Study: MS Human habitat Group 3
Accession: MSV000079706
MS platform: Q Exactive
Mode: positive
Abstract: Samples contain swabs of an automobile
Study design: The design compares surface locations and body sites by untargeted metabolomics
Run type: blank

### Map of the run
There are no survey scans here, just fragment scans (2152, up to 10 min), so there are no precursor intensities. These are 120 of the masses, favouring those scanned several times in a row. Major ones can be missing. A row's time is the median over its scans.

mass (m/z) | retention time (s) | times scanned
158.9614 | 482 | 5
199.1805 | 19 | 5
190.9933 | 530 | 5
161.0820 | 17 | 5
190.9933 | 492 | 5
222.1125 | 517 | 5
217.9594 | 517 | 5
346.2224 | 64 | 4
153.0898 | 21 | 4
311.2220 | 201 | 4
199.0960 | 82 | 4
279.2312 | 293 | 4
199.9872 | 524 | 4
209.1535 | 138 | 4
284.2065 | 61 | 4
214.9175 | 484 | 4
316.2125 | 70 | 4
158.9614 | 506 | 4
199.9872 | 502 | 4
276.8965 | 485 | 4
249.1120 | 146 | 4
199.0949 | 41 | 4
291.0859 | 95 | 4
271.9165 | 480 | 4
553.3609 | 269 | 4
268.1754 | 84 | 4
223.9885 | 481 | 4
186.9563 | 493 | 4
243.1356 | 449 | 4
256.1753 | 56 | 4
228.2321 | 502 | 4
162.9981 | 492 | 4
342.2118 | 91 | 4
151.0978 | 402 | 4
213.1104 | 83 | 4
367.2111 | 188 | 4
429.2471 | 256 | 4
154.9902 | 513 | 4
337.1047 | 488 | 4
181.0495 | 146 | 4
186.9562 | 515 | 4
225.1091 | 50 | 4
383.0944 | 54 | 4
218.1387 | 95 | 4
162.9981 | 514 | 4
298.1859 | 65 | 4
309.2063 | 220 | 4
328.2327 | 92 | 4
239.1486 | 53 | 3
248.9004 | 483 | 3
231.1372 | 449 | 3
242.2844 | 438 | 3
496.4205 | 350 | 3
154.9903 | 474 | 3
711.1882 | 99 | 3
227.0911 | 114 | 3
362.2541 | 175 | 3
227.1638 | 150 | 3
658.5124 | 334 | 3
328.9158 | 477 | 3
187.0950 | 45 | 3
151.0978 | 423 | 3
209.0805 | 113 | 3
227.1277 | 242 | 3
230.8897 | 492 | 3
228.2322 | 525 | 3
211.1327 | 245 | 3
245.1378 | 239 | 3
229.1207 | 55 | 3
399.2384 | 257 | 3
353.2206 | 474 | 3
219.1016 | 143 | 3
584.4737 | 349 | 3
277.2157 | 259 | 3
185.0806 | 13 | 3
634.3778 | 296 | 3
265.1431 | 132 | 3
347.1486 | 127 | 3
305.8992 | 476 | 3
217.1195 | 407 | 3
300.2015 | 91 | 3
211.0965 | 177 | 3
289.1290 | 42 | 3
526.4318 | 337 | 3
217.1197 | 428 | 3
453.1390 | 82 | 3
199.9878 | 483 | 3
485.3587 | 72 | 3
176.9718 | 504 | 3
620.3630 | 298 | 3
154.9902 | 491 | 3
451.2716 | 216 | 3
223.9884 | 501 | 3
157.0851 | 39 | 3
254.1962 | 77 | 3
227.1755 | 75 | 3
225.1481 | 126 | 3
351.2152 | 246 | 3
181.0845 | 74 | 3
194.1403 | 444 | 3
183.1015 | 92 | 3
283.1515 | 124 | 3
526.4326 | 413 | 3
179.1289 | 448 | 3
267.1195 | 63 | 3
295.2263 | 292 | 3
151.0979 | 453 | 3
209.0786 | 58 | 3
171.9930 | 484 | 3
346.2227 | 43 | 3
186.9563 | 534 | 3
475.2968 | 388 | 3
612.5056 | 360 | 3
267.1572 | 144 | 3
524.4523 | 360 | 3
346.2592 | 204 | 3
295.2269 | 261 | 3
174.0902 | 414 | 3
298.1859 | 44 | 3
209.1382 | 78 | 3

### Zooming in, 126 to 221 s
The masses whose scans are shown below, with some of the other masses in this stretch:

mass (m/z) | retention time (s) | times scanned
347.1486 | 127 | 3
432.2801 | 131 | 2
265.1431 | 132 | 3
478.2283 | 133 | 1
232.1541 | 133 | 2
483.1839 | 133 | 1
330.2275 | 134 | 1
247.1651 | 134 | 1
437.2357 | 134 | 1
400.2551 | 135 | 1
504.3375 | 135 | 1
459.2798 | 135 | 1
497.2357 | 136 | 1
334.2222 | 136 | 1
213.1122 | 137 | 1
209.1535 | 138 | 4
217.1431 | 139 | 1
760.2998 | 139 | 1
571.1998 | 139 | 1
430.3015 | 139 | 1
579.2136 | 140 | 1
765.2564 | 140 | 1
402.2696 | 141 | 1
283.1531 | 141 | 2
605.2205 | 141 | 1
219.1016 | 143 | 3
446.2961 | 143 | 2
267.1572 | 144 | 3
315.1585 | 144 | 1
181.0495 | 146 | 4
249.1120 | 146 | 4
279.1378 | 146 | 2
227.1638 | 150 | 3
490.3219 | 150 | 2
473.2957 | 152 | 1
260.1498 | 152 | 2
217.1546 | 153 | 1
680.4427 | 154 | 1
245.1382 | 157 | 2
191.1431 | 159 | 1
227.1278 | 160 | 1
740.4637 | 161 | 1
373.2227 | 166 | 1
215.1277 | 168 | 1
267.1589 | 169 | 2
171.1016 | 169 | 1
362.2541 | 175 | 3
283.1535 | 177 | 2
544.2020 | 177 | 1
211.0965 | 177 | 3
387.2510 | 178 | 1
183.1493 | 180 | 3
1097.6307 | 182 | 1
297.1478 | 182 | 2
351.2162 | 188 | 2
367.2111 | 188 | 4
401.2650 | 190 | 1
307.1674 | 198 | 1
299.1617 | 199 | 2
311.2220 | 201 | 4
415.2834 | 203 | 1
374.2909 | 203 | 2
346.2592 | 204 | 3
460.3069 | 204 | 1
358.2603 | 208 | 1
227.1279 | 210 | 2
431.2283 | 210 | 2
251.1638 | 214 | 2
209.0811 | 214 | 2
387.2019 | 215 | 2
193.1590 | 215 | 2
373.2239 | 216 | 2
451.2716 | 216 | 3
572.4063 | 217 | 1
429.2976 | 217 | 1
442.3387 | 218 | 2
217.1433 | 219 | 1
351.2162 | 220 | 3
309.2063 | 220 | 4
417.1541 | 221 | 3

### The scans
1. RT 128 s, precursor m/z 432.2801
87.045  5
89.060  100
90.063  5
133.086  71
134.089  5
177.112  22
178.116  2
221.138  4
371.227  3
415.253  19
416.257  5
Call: [M+NH4]+ of C18H38O10, probably Nonaethylene glycol, OCCOCCOCCOCCOCCOCCOCCOCCOCCO. Estimated probability 0.88.
Ranked candidates for C18H38O10 [M+NH4]+:
  Nonaethylene glycol, OCCOCCOCCOCCOCCOCCOCCOCCOCCO: 88%
  not listed: 12%
Peak assignments:
  415.253 = C18H39O10+ (loss of NH3)
  177.112 = C8H17O4+
  89.060 = C4H9O2+
  87.045 = C4H7O2+

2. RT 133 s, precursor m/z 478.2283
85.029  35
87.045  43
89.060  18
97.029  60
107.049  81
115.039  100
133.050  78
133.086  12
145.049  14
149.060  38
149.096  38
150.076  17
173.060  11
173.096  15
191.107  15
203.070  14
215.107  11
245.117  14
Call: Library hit: CC(CCc1ccc(O)cc1)OC1OC(COC2OCC(O)(CO)C2O)C(O)C(O)C1O; C21H32O11; [M+NH4]+. A positional isomer or stereoisomer could give the same spectrum.
Peak assignments:
  245.117 = C15H17O3+
  215.107 = C14H15O2+
  203.070 = C12H11O3+
  191.107 = C12H15O2+
  173.096 = C12H13O+
  173.060 = C11H9O2+
  150.076 = C5H12NO4+
  149.096 = C10H13O+
  149.060 = C9H9O2+
  145.049 = C6H9O4+
  133.050 = C5H9O4+
  115.039 = C5H7O3+
  107.049 = C7H7O+
  97.029 = C5H5O2+
  87.045 = C4H7O2+
  85.029 = C4H5O2+

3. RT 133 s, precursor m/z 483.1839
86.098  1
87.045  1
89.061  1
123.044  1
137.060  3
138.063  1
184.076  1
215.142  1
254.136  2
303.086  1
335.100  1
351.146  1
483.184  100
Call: Appears at about the same time as scan 2, and the two masses fit one molecule, C21H32O11, as [M+NH4]+ there and [M+Na]+ here. From this scan alone: By mass alone: 123.044 C7H7O2+, 87.045 C4H7O2+. No formula scored well. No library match.

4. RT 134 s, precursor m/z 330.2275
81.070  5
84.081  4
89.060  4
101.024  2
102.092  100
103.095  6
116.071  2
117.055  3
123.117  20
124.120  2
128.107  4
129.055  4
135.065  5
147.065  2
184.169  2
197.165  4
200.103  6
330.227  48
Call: Ion C17H32NO5+, likely [M+H]+ of C17H31NO5; structure open. Estimated probability 0.90.
Ranked candidates for C17H31NO5 [M+H]+:
  CCOC(=O)CCC(=O)OC1CC(C)(C)N(CCO)C(C)(C)C1 (in silico): 20%
  CCOC(=O)CCC(=O)OC(C)N1C(C)(C)CC(O)CC1(C)C: 3%
  not listed: 77%
Peak assignments:
  330.227 = C17H32NO5+ precursor
  135.065 = C5H11O4+
  129.055 = C6H9O3+
  128.107 = C7H14NO+
  123.117 = C9H15+
  102.092 = C5H12NO+
  81.070 = C6H9+

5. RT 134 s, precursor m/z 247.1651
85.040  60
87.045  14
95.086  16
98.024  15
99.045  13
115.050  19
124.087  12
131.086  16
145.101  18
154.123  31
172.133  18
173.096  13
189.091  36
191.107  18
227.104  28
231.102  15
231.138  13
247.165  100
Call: Losses from the precursor: C2H5NO2 to 172.133. By mass alone: 124.087 C6H10N3+, 115.050 C4H7N2O2+, 99.045 C5H7O2+, 95.086 C7H11+, 87.045 C4H7O2+, 85.040 C3H5N2O+. No formula scored well. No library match.

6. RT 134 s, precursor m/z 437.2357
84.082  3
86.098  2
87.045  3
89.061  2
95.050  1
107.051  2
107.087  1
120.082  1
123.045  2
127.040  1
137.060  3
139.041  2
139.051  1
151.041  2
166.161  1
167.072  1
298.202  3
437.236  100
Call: Appears at about the same time as scan 1, and together they fit one molecule, C18H38O10, as [M+NH4]+ there and [M+Na]+ here. Going by this scan only: By mass alone: 139.051 C6H7N2O2+, 120.082 C8H10N+, 87.045 C4H7O2+. Commonly read as 120.082 (phenylalanine immonium), though other structures fit. No formula scored well. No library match.

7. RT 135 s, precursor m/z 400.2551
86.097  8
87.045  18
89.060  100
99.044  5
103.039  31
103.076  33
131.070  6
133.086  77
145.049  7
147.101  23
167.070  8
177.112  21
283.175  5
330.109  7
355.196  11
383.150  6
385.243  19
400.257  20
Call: Best ion formula, uncertain: C17H38NO9+. A better scan would help confirm this. Estimated probability 0.68.
Ranked candidates for C17H34O9 [M+NH4]+:
  CCOC(=O)CCOCCOCCOCCOCCOCCOCCO: 15%
  OCCOCCOCCOCCOCCOCCOCCOCC1CO1: 7%
  not listed: 78%
Peak assignments:
  400.257 = C17H38NO9+ precursor
  355.196 = C15H31O9+ (loss of C2H7N)
  283.175 = C12H27O7+
  177.112 = C8H17O4+
  167.070 = C9H11O3+
  147.101 = C7H15O3+
  145.049 = C6H9O4+
  131.070 = C6H11O3+
  103.076 = C5H11O2+
  103.039 = C4H7O3+
  99.044 = C5H7O2+
  89.060 = C4H9O2+
  87.045 = C4H7O2+

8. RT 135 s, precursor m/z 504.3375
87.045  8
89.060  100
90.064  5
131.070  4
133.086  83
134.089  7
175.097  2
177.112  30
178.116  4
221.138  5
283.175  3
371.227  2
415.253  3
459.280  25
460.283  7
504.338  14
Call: Tentatively CCOCCOCCOCCOCCOCCOCCOCCOCCOCCOCCO (C22H46O11, [M+NH4]+). Estimated probability 0.64.
Ranked candidates for C22H46O11 [M+NH4]+:
  CCOCCOCCOCCOCCOCCOCCOCCOCCOCCOCCO: 64%
  OCCOCCOCCOCCOCCCCOCCOCCOCCOCCOCCO: 3%
  not listed: 33%
Peak assignments:
  504.338 = C22H50NO11+ precursor
  459.280 = C20H43O11+ (loss of C2H7N)
  221.138 = C10H21O5+
  177.112 = C8H17O4+
  89.060 = C4H9O2+
  87.045 = C4H7O2+

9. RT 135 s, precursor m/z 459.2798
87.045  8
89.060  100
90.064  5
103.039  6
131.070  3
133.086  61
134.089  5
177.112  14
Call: [M+H]+ of C20H42O11. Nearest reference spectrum decaethylene glycol, OCCOCCOCCOCCOCCOCCOCCOCCOCCOCCO; the fit is partial, so an isomer is as likely.
Peak assignments:
  177.112 = C8H17O4+
  131.070 = C6H11O3+
  89.060 = C4H9O2+
  87.045 = C4H7O2+

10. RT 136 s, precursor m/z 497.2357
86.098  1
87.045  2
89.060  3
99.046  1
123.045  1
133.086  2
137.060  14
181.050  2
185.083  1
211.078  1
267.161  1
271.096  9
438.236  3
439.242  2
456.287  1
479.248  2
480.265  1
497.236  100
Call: Appears at about the same time as scan 9, and the two masses fit one molecule, C20H42O11, as [M+H]+ there and [M+K]+ here. Going by this scan only: By mass alone: 89.060 C4H9O2+, 87.045 C4H7O2+. Commonly read as 89.060 (polyethylene glycol unit), though other structures fit. No formula scored well. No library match.

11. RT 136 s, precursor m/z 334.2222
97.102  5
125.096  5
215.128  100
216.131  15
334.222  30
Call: Best ion formula, uncertain: C16H32NO6+. A better scan would help confirm this. Estimated probability 0.84.
Peak assignments:
  334.222 = C16H32NO6+ precursor
  215.128 = C11H19O4+
  125.096 = C8H13O+
  97.102 = C7H13+

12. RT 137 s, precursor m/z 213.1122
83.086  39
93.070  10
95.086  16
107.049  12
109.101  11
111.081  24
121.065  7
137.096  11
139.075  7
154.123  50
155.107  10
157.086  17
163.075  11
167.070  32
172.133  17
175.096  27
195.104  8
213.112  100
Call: Ion formula C11H17O4+; adduct and structure open. Estimated probability 0.98.
Ranked candidates for C11H16O4 [M+H]+:
  8-oxo-8-prop-2-ynoxyoctanoic acid, C#CCOC(=O)CCCCCCC(=O)O: 20%
  not listed: 80%
Peak assignments:
  213.112 = C11H17O4+ precursor
  175.096 = C8H15O4+ (loss of C3H2)
  167.070 = C9H11O3+ (loss of C2H6O)
  163.075 = C10H11O2+
  157.086 = C8H13O3+ (loss of C3H4O)
  155.107 = C9H15O2+ (loss of C2H2O2)
  139.075 = C8H11O2+ (loss of C3H6O2)
  137.096 = C9H13O+ (loss of C2H4O3)
  121.065 = C8H9O+ (loss of C3H8O3)
  111.081 = C7H11O+
  109.101 = C8H13+
  107.049 = C7H7O+
  95.086 = C7H11+
  93.070 = C7H9+
  83.086 = C6H11+

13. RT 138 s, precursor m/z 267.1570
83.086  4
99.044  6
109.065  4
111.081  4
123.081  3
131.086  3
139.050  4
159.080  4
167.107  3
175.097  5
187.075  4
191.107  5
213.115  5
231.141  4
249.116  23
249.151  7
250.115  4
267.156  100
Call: Best ion formula, uncertain: C13H24NaO4+. A better scan would help confirm this.

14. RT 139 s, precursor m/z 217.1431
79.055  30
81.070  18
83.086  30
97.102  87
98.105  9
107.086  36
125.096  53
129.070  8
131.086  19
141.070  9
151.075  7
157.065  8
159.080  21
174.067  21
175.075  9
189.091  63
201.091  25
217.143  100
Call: Ion C11H21O4+, likely [M+H]+ of C11H20O4; structure open. Estimated probability 0.81.
Peak assignments:
  217.143 = C11H21O4+ precursor
  151.075 = C9H11O2+
  131.086 = C10H11+
  129.070 = C10H9+
  125.096 = C8H13O+ (loss of C3H8O3)
  107.086 = C8H11+
  97.102 = C7H13+
  83.086 = C6H11+
  81.070 = C6H9+
  79.055 = C6H7+

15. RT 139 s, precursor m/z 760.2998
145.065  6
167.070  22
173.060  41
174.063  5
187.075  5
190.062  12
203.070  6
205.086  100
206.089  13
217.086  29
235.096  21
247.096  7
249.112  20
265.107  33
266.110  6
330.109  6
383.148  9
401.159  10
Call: [M+NH4]+, C34H46O18, COc1cc(C2OCC3C(c4cc(OC)c(OC5OC(CO)C(O)C(O)C5O)c(OC)c4)OCC23)cc(OC)c1OC1OC(CO)C(O)C(O)C1O, Eleutheroside E [level 2] Stereochemistry is not determined.
Peak assignments:
  401.159 = C22H25O7+
  383.148 = C22H23O6+
  265.107 = C14H17O5+
  247.096 = C14H15O4+
  235.096 = C13H15O4+
  217.086 = C13H13O3+
  205.086 = C12H13O3+
  203.070 = C12H11O3+
  190.062 = C11H10O3+•
  187.075 = C12H11O2+
  173.060 = C11H9O2+
  167.070 = C9H11O3+
  145.065 = C10H9O+

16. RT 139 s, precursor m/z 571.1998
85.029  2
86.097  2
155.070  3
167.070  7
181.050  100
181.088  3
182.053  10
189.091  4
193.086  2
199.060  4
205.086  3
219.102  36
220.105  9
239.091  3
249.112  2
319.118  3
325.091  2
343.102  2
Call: Ion C26H35O14+, likely [M+H]+ of C26H34O14; structure open. Estimated probability 0.87.
Peak assignments:
  219.102 = C13H15O3+
  199.060 = C9H11O5+
  181.050 = C9H9O4+
  167.070 = C9H11O3+

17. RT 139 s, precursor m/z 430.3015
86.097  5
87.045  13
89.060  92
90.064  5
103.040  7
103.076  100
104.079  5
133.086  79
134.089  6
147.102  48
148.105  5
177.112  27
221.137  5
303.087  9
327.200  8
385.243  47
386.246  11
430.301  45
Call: By mass alone: 147.102 C7H15O3+, 103.076 C5H11O2+, 103.040 C4H7O3+, 89.060 C4H9O2+, 87.045 C4H7O2+. Commonly read as 89.060 (polyethylene glycol unit), though other structures fit. No formula scored well. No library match.

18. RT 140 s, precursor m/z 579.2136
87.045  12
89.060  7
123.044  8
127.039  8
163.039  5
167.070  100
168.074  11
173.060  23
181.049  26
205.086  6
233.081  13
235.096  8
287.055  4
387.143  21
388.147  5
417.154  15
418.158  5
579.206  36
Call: By mass alone: 127.039 C6H7O3+, 123.044 C7H7O2+, 89.060 C4H9O2+, 87.045 C4H7O2+. No formula scored well. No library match.

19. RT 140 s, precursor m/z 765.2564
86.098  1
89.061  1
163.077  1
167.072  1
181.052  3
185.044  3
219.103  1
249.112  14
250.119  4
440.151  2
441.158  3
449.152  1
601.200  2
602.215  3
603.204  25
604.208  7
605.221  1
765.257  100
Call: Elutes with scan 15, and together they fit one molecule, C34H46O18, as [M+NH4]+ there and [M+Na]+ here. [M+Na]+ of C34H46O18; probably Eleutheroside E, COc1cc(C2OCC3C(c4cc(OC)c(OC5OC(CO)C(O)C(O)C5O)c(OC)c4)OCC23)cc(OC)c1OC1OC(CO)C(O)C(O)C1O or a near isomer. Estimated probability 0.77.
Peak assignments:
  765.257 = C34H46NaO18+ precursor
  605.221 = C28H38NaO13+
  603.204 = C28H36NaO13+
  601.200 = C23H37O18+
  449.152 = C15H29O15+
  441.158 = C15H30NaO13+
  249.112 = C14H17O4+
  185.044 = C8H9O5+

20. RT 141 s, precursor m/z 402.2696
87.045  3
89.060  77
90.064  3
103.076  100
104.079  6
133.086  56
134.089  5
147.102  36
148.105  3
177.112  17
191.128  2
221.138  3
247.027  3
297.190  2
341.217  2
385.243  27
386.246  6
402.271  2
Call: [M+NH4]+ of C17H36O9, probably COCCOCCOCCOCCOCCOCCOCCOCCO. Estimated probability 0.77.
Ranked candidates for C17H36O9 [M+NH4]+:
  COCCOCCOCCOCCOCCOCCOCCOCCO: 77%
  not listed: 23%
Peak assignments:
  402.271 = C17H40NO9+ precursor
  385.243 = C17H37O9+ (loss of NH3)
  177.112 = C8H17O4+
  147.102 = C7H15O3+
  103.076 = C5H11O2+
  89.060 = C4H9O2+

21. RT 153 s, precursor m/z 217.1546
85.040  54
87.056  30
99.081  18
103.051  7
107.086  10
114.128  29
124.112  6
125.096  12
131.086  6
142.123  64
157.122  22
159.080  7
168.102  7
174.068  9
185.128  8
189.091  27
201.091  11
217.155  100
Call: Best ion formula, uncertain: C10H21N2O3+. Estimated probability 0.81.
Peak assignments:
  217.155 = C10H21N2O3+ precursor
  185.128 = C9H17N2O2+ (loss of CH4O)
  168.102 = C9H14NO2+
  157.122 = C9H17O2+ (loss of CH4N2O)
  142.123 = C8H16NO+ (loss of C2H5NO2)
  125.096 = C8H13O+ (loss of C2H8N2O2)
  124.112 = C8H14N+ (loss of C2H7NO3)
  114.128 = C7H16N+
  107.086 = C8H11+
  103.051 = C3H7N2O2+
  99.081 = C6H11O+
  87.056 = C3H7N2O+
  85.040 = C3H5N2O+

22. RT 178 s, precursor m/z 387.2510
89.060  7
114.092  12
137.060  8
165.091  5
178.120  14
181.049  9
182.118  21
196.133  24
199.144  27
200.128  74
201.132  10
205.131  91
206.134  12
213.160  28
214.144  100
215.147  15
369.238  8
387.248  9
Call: By mass alone: 114.092 C6H12NO+, 89.060 C4H9O2+. No formula scored well. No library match.

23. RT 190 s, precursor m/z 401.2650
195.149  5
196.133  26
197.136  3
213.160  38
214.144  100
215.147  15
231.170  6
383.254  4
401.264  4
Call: Tentatively 9-[2-(8-carboxyoctanoylamino)ethylamino]-9-oxononanoic acid, O=C(O)CCCCCCCC(=O)NCCNC(=O)CCCCCCCC(=O)O (C20H36N2O6, [M+H]+). Estimated probability 0.50.
Ranked candidates for C20H36N2O6 [M+H]+:
  9-[2-(8-carboxyoctanoylamino)ethylamino]-9-oxononanoic acid, O=C(O)CCCCCCCC(=O)NCCNC(=O)CCCCCCCC(=O)O: 50%
  not listed: 50%
Peak assignments:
  401.264 = C20H37N2O6+ precursor
  383.254 = C20H35N2O5+ (loss of H2O)
  231.170 = C11H23N2O3+
  214.144 = C11H20NO3+
  213.160 = C11H21N2O2+
  196.133 = C11H18NO2+
  195.149 = C11H19N2O+

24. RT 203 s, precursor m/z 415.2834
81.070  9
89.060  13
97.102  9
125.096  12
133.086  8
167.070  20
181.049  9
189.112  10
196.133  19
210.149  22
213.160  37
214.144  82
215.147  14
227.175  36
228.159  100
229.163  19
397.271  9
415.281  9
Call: By mass alone: 125.096 C8H13O+, 97.102 C7H13+, 89.060 C4H9O2+, 81.070 C6H9+. No formula scored well. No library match.

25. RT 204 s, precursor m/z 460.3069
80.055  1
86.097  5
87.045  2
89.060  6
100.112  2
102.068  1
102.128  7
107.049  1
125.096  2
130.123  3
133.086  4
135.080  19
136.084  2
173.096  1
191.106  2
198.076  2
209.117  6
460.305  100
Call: By mass alone: 135.080 C9H11O+, 130.123 C7H16NO+, 125.096 C8H13O+, 107.049 C7H7O+, 102.128 C6H16N+, 100.112 C6H14N+, 89.060 C4H9O2+, 87.045 C4H7O2+, 86.097 C5H12N+. Commonly read as 89.060 (polyethylene glycol unit), 86.097 (leucine or isoleucine immonium), though other structures fit. No formula scored well. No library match.

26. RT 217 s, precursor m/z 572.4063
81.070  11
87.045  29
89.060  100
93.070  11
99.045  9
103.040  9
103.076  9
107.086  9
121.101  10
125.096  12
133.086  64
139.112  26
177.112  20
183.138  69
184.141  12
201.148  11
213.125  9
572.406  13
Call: By mass alone: 139.112 C9H15O+, 125.096 C8H13O+, 121.101 C9H13+, 107.086 C8H11+, 103.076 C5H11O2+, 103.040 C4H7O3+, 99.045 C5H7O2+, 93.070 C7H9+, 89.060 C4H9O2+, 87.045 C4H7O2+, 81.070 C6H9+. Commonly read as 89.060 (polyethylene glycol unit), though other structures fit. No formula scored well. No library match.

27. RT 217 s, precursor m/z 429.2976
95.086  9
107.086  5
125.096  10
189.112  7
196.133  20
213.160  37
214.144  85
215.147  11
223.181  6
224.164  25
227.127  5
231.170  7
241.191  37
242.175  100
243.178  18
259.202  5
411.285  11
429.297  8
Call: By mass alone: 125.096 C8H13O+, 95.086 C7H11+. No formula scored well. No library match.

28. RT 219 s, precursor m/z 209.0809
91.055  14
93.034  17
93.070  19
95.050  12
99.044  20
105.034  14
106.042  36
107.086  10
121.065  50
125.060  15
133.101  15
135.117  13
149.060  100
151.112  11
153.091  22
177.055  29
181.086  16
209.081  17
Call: Ion formula C11H13O4+; adduct and structure open. Estimated probability 1.00.
Peak assignments:
  209.081 = C11H13O4+ precursor
  181.086 = C10H13O3+ (loss of CO)
  177.055 = C10H9O3+ (loss of CH4O)
  153.091 = C9H13O2+ (loss of C2O2)
  149.060 = C9H9O2+ (loss of C2H4O2)
  125.060 = C7H9O2+ (loss of C4H4O2)
  121.065 = C8H9O+ (loss of C3H4O3)
  107.086 = C8H11+
  106.042 = C7H6O+•
  105.034 = C7H5O+
  99.044 = C5H7O2+
  95.050 = C6H7O+
  93.070 = C7H9+
  93.034 = C6H5O+
  91.055 = C7H7+

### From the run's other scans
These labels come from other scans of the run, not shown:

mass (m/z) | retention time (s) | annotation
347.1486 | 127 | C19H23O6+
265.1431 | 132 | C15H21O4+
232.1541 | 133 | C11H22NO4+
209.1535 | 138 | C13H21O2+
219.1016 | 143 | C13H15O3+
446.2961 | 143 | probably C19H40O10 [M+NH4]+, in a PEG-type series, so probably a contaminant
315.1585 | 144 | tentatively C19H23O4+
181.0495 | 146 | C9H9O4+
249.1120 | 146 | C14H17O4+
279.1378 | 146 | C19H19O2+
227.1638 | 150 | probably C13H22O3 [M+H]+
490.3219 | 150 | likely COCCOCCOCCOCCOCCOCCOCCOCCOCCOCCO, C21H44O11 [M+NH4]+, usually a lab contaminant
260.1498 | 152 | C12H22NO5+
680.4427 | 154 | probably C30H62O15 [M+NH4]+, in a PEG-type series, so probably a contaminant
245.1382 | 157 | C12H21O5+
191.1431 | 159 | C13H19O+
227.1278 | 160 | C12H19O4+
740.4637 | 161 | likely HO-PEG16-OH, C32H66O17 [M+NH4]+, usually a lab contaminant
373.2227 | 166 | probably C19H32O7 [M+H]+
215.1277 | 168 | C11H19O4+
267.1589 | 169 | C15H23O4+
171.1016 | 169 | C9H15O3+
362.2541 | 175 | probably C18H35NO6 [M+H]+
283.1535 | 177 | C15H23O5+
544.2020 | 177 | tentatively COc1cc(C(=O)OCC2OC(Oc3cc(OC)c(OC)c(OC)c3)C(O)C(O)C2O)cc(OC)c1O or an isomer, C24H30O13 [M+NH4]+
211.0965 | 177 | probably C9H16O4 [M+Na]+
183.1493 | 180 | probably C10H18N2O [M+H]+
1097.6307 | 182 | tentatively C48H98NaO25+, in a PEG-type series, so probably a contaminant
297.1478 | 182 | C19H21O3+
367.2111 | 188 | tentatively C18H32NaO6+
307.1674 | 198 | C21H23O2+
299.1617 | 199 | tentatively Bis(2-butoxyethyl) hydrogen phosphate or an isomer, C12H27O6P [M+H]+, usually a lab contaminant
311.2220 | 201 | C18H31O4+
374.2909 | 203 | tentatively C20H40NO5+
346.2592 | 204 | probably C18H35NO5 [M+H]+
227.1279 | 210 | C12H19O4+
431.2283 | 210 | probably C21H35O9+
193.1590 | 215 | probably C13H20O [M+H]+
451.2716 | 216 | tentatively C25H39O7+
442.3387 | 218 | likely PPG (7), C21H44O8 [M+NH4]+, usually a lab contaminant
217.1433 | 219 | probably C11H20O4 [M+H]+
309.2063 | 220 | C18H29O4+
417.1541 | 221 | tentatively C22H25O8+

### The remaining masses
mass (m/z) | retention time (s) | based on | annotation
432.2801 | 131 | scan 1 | likely Nonaethylene glycol, C18H38O10 [M+NH4]+, usually a lab contaminant
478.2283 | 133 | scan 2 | putatively CC(CCc1ccc(O)cc1)OC1OC(COC2OCC(O)(CO)C2O)C(O)C(O)C1O or an isomer, C21H32O11 [M+NH4]+
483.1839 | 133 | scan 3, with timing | probably [M+Na]+ of the molecule that gives 478.2283 (C21H32O11)
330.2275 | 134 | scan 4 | probably C17H31NO5 [M+H]+
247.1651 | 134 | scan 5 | not assigned
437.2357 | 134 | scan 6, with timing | probably [M+Na]+ of the molecule that gives 432.2801 (likely Nonaethylene glycol), usually a lab contaminant
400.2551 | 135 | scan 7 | tentatively C17H38NO9+
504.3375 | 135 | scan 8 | tentatively CCOCCOCCOCCOCCOCCOCCOCCOCCOCCOCCO, C22H46O11 [M+NH4]+, usually a lab contaminant
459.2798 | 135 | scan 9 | tentatively decaethylene glycol or an isomer, C20H42O11 [M+H]+, usually a lab contaminant
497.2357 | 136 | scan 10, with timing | probably [M+K]+ of the molecule that gives 459.2798 (tentatively decaethylene glycol or an isomer), usually a lab contaminant
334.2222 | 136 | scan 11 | tentatively C16H32NO6+
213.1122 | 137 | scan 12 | C11H17O4+
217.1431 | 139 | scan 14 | probably C11H20O4 [M+H]+
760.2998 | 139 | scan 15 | putatively Eleutheroside E or an isomer, C34H46O18 [M+NH4]+
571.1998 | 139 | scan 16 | probably C26H34O14 [M+H]+
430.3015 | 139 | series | probably a PEG-type polymer or detergent, in a series 44.026 Da apart in neutral mass
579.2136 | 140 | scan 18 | not assigned
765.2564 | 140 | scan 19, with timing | probably [M+Na]+ of the molecule that gives 760.2998 (putatively Eleutheroside E or an isomer)
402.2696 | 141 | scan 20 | likely COCCOCCOCCOCCOCCOCCOCCOCCO, C17H36O9 [M+NH4]+, usually a lab contaminant
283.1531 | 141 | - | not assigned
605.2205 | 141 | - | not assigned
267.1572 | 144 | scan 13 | tentatively C13H24NaO4+
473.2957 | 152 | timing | probably [M+H]+ of the molecule that gives 490.3219 (likely COCCOCCOCCOCCOCCOCCOCCOCCOCCOCCO), usually a lab contaminant
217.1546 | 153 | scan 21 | tentatively C10H21N2O3+
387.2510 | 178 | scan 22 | not assigned
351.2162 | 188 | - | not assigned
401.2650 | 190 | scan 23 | tentatively 9-[2-(8-carboxyoctanoylamino)ethylamino]-9-oxononanoic acid, C20H36N2O6 [M+H]+, usually a lab contaminant
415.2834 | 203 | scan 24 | not assigned
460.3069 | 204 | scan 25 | not assigned
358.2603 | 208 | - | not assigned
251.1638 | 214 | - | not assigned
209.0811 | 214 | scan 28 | C11H13O4+
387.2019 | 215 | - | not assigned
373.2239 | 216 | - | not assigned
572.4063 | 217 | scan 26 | not assigned
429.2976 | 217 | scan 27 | not assigned
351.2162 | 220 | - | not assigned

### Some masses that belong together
- At 131 s, 2 masses probably come from one molecule, likely Nonaethylene glycol (C18H38O10), usually a lab contaminant: 432.2801 [M+NH4]+ and 437.2357 [M+Na]+.
- At 133 s, 2 masses probably come from one molecule, putatively CC(CCc1ccc(O)cc1)OC1OC(COC2OCC(O)(CO)C2O)C(O)C(O)C1O or an isomer (C21H32O11): 478.2283 [M+NH4]+ and 483.1839 [M+Na]+.
- At 135 s, 2 masses probably come from one molecule, tentatively decaethylene glycol or an isomer (C20H42O11), usually a lab contaminant: 459.2798 [M+H]+ and 497.2357 [M+K]+.
- At 139 s, 2 masses probably come from one molecule, putatively Eleutheroside E or an isomer (C34H46O18): 760.2998 [M+NH4]+ and 765.2564 [M+Na]+.
- At 150 s, 2 masses probably come from one molecule, likely COCCOCCOCCOCCOCCOCCOCCOCCOCCOCCO (C21H44O11), usually a lab contaminant: 490.3219 [M+NH4]+ and 473.2957 [M+H]+.